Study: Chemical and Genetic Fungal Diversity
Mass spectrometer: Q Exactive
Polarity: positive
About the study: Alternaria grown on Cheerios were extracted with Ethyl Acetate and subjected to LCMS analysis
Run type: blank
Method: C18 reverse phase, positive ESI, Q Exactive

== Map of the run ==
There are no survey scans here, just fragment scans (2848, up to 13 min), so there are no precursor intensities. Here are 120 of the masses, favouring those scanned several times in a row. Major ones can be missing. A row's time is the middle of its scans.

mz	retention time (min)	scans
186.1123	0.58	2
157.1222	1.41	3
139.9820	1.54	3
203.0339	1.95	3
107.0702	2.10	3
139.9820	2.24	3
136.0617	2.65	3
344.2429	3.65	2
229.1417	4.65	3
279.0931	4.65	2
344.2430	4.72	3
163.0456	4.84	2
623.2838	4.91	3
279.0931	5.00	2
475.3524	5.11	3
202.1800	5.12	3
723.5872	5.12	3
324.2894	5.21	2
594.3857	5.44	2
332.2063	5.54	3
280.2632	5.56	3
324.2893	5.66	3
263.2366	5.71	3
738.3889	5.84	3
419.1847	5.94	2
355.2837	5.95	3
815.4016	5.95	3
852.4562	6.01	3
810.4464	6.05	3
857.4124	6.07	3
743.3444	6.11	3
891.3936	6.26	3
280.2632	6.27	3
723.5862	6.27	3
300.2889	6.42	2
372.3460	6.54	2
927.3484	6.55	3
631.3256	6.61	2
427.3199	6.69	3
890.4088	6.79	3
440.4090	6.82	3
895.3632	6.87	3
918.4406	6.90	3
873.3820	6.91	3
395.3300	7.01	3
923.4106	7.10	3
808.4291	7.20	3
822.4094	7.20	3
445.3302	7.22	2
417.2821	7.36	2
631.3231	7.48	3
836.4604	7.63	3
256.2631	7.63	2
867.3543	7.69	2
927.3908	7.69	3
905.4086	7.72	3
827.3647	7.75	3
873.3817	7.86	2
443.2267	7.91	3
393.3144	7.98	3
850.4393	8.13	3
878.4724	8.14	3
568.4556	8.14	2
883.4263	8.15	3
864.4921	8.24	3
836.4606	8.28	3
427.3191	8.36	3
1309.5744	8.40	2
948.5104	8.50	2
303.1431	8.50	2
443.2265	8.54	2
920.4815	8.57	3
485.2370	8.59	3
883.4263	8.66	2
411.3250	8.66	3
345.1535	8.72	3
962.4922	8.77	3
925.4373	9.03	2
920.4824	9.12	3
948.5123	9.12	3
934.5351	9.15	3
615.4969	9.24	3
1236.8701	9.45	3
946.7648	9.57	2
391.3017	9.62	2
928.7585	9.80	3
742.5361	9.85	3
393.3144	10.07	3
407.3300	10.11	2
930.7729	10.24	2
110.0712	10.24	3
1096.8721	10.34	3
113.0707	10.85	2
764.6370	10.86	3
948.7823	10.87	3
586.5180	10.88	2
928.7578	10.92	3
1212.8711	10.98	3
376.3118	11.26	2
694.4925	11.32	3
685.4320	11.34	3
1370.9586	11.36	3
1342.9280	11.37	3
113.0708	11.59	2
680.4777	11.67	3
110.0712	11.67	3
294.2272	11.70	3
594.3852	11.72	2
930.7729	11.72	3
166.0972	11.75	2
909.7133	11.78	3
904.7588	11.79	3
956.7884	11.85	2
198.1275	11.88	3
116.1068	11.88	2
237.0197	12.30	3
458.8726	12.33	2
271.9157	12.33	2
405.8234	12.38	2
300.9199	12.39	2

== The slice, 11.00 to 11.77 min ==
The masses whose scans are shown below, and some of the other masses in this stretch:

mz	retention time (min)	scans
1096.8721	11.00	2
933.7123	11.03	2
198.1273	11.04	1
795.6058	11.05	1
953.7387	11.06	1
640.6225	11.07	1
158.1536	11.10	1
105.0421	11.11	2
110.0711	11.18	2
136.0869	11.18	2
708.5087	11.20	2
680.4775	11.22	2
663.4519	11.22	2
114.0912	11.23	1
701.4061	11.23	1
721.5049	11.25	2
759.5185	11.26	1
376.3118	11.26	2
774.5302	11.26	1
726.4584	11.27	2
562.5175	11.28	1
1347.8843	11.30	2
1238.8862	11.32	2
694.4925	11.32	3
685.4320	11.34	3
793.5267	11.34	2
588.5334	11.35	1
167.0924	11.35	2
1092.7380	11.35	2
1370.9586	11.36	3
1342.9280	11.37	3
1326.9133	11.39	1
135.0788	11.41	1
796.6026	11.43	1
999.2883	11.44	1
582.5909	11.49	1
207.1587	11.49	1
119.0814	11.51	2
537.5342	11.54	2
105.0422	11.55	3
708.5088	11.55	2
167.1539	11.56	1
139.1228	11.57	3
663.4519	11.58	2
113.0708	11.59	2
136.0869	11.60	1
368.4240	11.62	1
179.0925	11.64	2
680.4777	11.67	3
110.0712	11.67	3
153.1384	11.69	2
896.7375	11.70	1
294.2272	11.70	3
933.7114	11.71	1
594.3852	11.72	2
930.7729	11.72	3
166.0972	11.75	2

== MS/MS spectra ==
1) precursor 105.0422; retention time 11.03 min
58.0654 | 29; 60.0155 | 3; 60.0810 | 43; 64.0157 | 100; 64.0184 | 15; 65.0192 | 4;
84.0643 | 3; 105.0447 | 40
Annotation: No annotation.

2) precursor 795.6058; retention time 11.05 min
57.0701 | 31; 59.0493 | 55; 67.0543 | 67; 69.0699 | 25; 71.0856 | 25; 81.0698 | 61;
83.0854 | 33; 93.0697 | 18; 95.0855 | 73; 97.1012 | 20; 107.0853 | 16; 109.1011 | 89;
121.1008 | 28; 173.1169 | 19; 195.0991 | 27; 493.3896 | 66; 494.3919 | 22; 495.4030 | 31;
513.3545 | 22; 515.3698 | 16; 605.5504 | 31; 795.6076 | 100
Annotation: Ion formula probably C48H84NaO7+.
Peaks:
- m/z 795.6076 precursor
- m/z 605.5504 C39H73O4+
- m/z 515.3698 C30H52NaO5+
- m/z 513.3545 C30H50NaO5+
- m/z 493.3896 C30H53O5+
- m/z 195.0991 C9H16NaO3+
- m/z 173.1169 C9H17O3+
- m/z 121.1008 C9H13+
- m/z 109.1011 C8H13+
- m/z 107.0853 C8H11+
- m/z 97.1012 C7H13+
- m/z 95.0855 C7H11+
- m/z 93.0697 C7H9+
- m/z 83.0854 C6H11+
- m/z 81.0698 C6H9+
- m/z 71.0856 C5H11+
- m/z 69.0699 C5H9+
- m/z 67.0543 C5H7+
- m/z 59.0493 C3H7O+
- m/z 57.0701 C4H9+

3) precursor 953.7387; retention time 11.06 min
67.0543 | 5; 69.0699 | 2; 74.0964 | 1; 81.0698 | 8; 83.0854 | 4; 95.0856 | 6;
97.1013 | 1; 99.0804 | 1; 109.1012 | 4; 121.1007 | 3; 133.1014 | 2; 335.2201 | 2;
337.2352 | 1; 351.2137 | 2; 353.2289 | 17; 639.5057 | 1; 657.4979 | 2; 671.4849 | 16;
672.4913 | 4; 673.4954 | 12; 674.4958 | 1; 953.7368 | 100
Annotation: Ion formula probably C57H102NaO9+.
Peaks:
- m/z 953.7368 precursor
- m/z 672.4913 C39H69NaO7+•
- m/z 353.2289 C18H34NaO5+
- m/z 351.2137 C18H32NaO5+
- m/z 337.2352 C18H34NaO4+
- m/z 133.1014 C10H13+
- m/z 121.1007 C9H13+
- m/z 109.1012 C8H13+
- m/z 99.0804 C6H11O+
- m/z 97.1013 C7H13+
- m/z 95.0856 C7H11+
- m/z 83.0854 C6H11+
- m/z 81.0698 C6H9+
- m/z 69.0699 C5H9+
- m/z 67.0543 C5H7+

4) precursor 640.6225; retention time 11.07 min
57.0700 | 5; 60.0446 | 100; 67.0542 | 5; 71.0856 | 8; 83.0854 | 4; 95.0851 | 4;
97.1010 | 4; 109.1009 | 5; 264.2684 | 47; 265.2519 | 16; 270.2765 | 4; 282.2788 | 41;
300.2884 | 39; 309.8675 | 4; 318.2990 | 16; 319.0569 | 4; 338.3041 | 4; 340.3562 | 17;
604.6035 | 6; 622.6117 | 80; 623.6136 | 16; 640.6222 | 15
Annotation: A weak lead: Cer 40:0;O3, C40H81NO4, [M+H]+.
Peaks:
- m/z 640.6222 precursor
- m/z 622.6117 C40H80NO3+ (loss of H2O)
- m/z 604.6035 C40H78NO2+ (loss of 2 H2O)
- m/z 340.3562 C22H46NO+
- m/z 338.3041 C21H40NO2+
- m/z 318.2990 C18H40NO3+
- m/z 300.2884 C18H38NO2+
- m/z 282.2788 C18H36NO+
- m/z 265.2519 C18H33O+
- m/z 264.2684 C18H34N+
- m/z 109.1009 C8H13+
- m/z 97.1010 C7H13+
- m/z 95.0851 C7H11+
- m/z 71.0856 C5H11+
- m/z 67.0542 C5H7+
- m/z 60.0446 C2H6NO+
- m/z 57.0700 C4H9+

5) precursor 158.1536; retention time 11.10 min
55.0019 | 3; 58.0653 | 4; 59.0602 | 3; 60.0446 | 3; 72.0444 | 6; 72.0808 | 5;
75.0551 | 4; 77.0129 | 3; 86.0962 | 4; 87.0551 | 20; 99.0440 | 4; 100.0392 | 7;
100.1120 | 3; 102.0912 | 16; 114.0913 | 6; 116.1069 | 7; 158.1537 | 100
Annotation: Likely formula C9H19NO ([M+H]+, ion C9H20NO+).
Peaks:
- m/z 158.1537 precursor
- m/z 116.1069 C6H14NO+ (loss of C3H6)
- m/z 114.0913 C6H12NO+ (loss of C3H8)
- m/z 102.0912 C5H12NO+ (loss of C4H8)
- m/z 100.1120 C6H14N+ (loss of C3H6O)
- m/z 86.0962 C5H12N+ (loss of C4H8O)
- m/z 72.0808 C4H10N+ (loss of C5H10O)
- m/z 72.0444 C3H6NO+ (loss of C6H14)
- m/z 60.0446 C2H6NO+ (loss of C7H14)
- m/z 58.0653 C3H8N+

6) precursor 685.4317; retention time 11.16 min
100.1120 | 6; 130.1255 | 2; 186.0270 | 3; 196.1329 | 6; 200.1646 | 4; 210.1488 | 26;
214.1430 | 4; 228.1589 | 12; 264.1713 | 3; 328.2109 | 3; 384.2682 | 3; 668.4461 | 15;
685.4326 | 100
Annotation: Ion formula probably C42H63NaO4P+. This ion alone may not settle the call.

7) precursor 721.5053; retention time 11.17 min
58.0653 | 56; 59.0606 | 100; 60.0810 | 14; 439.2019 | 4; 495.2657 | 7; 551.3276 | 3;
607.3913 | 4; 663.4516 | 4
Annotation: Ion formula probably C44H70N2O4P+. This ion alone may not settle the call.
Peaks:
- m/z 607.3913 C38H56O4P+
- m/z 495.2657 C30H40O4P+
- m/z 60.0810 C3H10N+
- m/z 59.0606 C2H7N2+
- m/z 58.0653 C3H8N+

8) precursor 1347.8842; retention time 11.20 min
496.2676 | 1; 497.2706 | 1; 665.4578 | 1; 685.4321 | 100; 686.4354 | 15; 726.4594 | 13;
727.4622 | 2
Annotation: Ion formula probably C84H126NaO8P2+. This ion alone may not settle the call. Much of the strong signal is not assigned to this ion.

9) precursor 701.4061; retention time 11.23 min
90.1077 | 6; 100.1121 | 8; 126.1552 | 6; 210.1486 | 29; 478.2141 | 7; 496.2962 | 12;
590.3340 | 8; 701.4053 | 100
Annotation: Ion formula probably C42H63KO4P+. This ion alone may not settle the call.

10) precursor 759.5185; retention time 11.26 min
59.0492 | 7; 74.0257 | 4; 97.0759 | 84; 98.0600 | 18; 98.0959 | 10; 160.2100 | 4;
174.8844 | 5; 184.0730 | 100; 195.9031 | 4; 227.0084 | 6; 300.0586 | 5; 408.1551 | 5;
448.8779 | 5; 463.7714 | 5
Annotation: Fragments with one fitting formula: 98.0959 C6H12N+, 98.0600 C5H8NO+, 97.0759 C5H9N2+, 59.0492 C3H7O+.

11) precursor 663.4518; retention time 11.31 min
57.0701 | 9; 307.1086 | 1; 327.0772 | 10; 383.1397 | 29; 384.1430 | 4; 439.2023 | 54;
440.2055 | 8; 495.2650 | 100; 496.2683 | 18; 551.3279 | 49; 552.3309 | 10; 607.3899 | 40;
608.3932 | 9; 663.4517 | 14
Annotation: [M+H]+, C42H63O4P, CC(C)(C)c1ccc(OP(=O)(Oc2ccc(C(C)(C)C)cc2C(C)(C)C)Oc2ccc(C(C)(C)C)cc2C(C)(C)C)c(C(C)(C)C)c1, Tris(2,4-di-tert-butylphenyl)phosphate [level 2]. Compound class: Organic phosphoric acids and derivatives.
Peaks:
- m/z 663.4517 precursor
- m/z 607.3899 C38H56O4P+ (loss of C4H8)
- m/z 551.3279 C34H48O4P+
- m/z 495.2650 C30H40O4P+
- m/z 439.2023 C26H32O4P+
- m/z 383.1397 C22H24O4P+
- m/z 327.0772 C18H16O4P+

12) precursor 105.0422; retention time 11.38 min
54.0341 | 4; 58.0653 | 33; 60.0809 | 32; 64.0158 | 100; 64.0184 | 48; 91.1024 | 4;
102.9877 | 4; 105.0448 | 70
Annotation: Unknown.

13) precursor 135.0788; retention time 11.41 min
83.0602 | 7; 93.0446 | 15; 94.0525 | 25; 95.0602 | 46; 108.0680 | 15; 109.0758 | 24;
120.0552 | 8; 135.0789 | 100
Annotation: Neutral losses: HCN to 108.0680. Fragments with one fitting formula: 120.0552 C6H6N3+, 95.0602 C5H7N2+, 93.0446 C5H5N2+.

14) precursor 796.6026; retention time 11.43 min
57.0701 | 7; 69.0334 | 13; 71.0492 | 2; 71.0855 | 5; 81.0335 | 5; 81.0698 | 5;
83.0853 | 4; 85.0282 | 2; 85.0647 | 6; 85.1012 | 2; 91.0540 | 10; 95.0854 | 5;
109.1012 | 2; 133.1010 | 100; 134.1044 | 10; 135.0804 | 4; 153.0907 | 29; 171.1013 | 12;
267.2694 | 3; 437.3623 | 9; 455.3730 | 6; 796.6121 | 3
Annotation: Fragments with one fitting formula: 171.1013 C9H15O3+, 133.1010 C10H13+, 91.0540 C7H7+, 85.0647 C5H9O+, 81.0335 C5H5O+, 71.0855 C5H11+, 69.0334 C4H5O+, 57.0701 C4H9+.

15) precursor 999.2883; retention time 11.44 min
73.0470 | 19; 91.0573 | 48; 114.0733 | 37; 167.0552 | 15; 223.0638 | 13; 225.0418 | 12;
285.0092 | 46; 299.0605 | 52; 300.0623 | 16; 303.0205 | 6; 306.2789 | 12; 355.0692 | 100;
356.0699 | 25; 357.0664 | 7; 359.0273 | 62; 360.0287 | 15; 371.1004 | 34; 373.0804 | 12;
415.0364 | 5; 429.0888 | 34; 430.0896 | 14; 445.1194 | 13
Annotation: Likely siloxane background ion.

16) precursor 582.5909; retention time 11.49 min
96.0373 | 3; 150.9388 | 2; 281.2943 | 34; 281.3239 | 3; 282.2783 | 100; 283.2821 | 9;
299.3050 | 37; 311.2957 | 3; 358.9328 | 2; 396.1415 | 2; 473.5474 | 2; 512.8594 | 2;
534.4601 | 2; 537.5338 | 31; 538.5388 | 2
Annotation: [M+NH4]+ of C36H72N2O2; probably N-[2-(hexadecanoylamino)ethyl]octadecanamide, CCCCCCCCCCCCCCCCCC(=O)NCCNC(=O)CCCCCCCCCCCCCCC or a near isomer.
Peaks:
- m/z 537.5338 C34H69N2O2+ (loss of C2H7N)
- m/z 299.3050 C18H39N2O+
- m/z 282.2783 C18H36NO+
- m/z 281.2943 C18H37N2+

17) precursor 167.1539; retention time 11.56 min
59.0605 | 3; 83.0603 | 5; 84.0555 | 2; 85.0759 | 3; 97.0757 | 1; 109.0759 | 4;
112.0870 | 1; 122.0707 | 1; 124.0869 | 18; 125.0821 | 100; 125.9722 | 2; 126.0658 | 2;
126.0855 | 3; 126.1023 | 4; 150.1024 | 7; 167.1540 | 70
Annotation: Fragments with one fitting formula: 83.0603 C4H7N2+.

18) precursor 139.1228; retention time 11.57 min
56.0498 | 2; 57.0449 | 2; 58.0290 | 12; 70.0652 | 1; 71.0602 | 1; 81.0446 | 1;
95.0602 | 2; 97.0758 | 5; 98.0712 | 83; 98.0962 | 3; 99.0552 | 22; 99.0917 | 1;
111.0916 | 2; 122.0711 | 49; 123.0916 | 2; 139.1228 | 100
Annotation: Ion formula probably C8H15N2+. The call may need more than this one scan. Much of the strong signal is not assigned to this ion.

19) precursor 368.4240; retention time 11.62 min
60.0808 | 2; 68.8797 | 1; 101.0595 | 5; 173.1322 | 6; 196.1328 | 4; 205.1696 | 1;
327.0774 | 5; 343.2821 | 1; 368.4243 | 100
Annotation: Ion formula probably C25H54N+. A better scan would help confirm this.

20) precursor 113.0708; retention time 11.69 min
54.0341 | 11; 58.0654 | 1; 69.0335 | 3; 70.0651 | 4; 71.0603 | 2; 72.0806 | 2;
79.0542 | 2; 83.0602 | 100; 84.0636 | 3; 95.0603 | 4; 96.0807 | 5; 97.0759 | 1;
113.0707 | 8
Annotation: Composition C5H9N2O+; not identified further.
Chance of each structure for C5H8N2O [M+H]+:
- 24% 2H-pyrimidin-1-ylmethanol, OCN1C=CC=NC1
- 3% N#CCCN1COC1 (in silico)
- 73% other
Peaks:
- m/z 113.0707 precursor
- m/z 83.0602 C4H7N2+ (loss of CH2O)
- m/z 54.0341 C3H4N+ (loss of C2H5NO)

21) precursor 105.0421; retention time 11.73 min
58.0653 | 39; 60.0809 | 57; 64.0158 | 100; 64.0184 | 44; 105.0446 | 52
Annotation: Composition C4H6N2Na+; not identified further.
Peaks:
- m/z 64.0184 C4H2N+
- m/z 64.0158 C2H3NNa+ (loss of C2H3N)

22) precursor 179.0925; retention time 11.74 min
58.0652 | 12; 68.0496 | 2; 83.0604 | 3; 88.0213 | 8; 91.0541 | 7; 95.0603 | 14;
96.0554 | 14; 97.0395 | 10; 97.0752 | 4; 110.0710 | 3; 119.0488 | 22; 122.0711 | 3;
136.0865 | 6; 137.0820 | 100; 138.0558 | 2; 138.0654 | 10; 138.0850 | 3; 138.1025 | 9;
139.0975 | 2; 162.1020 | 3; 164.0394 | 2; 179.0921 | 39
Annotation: Composition C8H11N4O+; not identified further.
Peaks:
- m/z 179.0921 precursor
- m/z 138.0654 C6H8N3O+ (loss of C2H3N)
- m/z 137.0820 C6H9N4+ (loss of C2H2O)
- m/z 136.0865 C7H10N3+ (loss of HNCO)
- m/z 97.0752 C5H9N2+ (loss of C3H2N2O)
- m/z 97.0395 C4H5N2O+ (loss of C4H6N2)
- m/z 96.0554 C4H6N3+ (loss of C4H5NO)
- m/z 95.0603 C5H7N2+ (loss of C3H4N2O)
- m/z 58.0652 C3H8N+

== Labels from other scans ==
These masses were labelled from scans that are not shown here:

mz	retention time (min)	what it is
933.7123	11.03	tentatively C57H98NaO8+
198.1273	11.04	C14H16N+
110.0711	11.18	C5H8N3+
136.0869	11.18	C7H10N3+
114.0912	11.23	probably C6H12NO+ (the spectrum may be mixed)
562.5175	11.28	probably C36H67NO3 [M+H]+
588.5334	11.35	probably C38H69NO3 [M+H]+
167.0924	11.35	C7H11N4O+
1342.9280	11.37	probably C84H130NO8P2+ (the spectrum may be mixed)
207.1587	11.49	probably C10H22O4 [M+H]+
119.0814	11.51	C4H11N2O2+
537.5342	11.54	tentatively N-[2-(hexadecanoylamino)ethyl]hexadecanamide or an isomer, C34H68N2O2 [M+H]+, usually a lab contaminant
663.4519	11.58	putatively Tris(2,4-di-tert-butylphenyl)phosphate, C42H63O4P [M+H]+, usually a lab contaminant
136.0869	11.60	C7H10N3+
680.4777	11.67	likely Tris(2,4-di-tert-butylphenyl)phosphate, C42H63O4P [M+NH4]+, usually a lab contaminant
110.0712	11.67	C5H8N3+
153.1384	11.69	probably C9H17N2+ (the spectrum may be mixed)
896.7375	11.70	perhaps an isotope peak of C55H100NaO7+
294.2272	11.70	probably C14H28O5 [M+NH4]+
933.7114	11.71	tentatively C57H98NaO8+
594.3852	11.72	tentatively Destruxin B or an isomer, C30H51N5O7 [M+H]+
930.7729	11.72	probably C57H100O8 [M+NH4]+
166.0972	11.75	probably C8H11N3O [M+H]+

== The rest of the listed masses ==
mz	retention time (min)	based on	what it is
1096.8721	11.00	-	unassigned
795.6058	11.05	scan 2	tentatively C48H84NaO7+
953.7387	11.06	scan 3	tentatively C57H102NaO9+
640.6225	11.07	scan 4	tentatively Cer 40:0;O3, C40H81NO4 [M+H]+
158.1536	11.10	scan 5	probably C9H19NO [M+H]+
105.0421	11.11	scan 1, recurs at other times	unassigned (perhaps background, or a peak's tail)
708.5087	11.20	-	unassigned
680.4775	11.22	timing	probably [M+NH4]+ of the molecule that gives 663.4519 (putatively Tris(2,4-di-tert-butylphenyl)phosphate), usually a lab contaminant
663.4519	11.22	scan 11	putatively Tris(2,4-di-tert-butylphenyl)phosphate, C42H63O4P [M+H]+, usually a lab contaminant
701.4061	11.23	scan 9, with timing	probably [M+K]+ of the molecule that gives 663.4519 (putatively Tris(2,4-di-tert-butylphenyl)phosphate), usually a lab contaminant
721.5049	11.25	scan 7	tentatively C44H70N2O4P+
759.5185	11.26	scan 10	unassigned
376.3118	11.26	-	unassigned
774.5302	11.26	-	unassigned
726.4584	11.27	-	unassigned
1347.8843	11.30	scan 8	tentatively C84H126NaO8P2+ (the spectrum may be mixed)
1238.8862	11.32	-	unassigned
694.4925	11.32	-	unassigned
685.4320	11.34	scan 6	tentatively C42H63NaO4P+
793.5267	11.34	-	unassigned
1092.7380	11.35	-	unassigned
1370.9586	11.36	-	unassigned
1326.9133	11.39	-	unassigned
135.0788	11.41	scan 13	unassigned
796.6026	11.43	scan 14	unassigned
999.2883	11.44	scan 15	probably a siloxane background ion
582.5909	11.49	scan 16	likely N-[2-(hexadecanoylamino)ethyl]octadecanamide or an isomer, C36H72N2O2 [M+NH4]+, usually a lab contaminant
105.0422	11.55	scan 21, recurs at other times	C4H6N2Na+ (perhaps background, or a peak's tail)
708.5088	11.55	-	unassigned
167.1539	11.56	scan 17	unassigned
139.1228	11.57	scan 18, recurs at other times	tentatively C8H15N2+ (the spectrum may be mixed) (perhaps background, or a peak's tail)
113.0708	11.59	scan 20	C5H9N2O+
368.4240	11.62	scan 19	tentatively C25H54N+
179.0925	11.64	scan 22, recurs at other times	C8H11N4O+ (perhaps background, or a peak's tail)

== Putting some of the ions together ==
- At 11.22 min, 3 masses probably come from one molecule, putatively Tris(2,4-di-tert-butylphenyl)phosphate (C42H63O4P), usually a lab contaminant: 663.4519 [M+H]+, 680.4775 [M+NH4]+ and 701.4061 [M+K]+.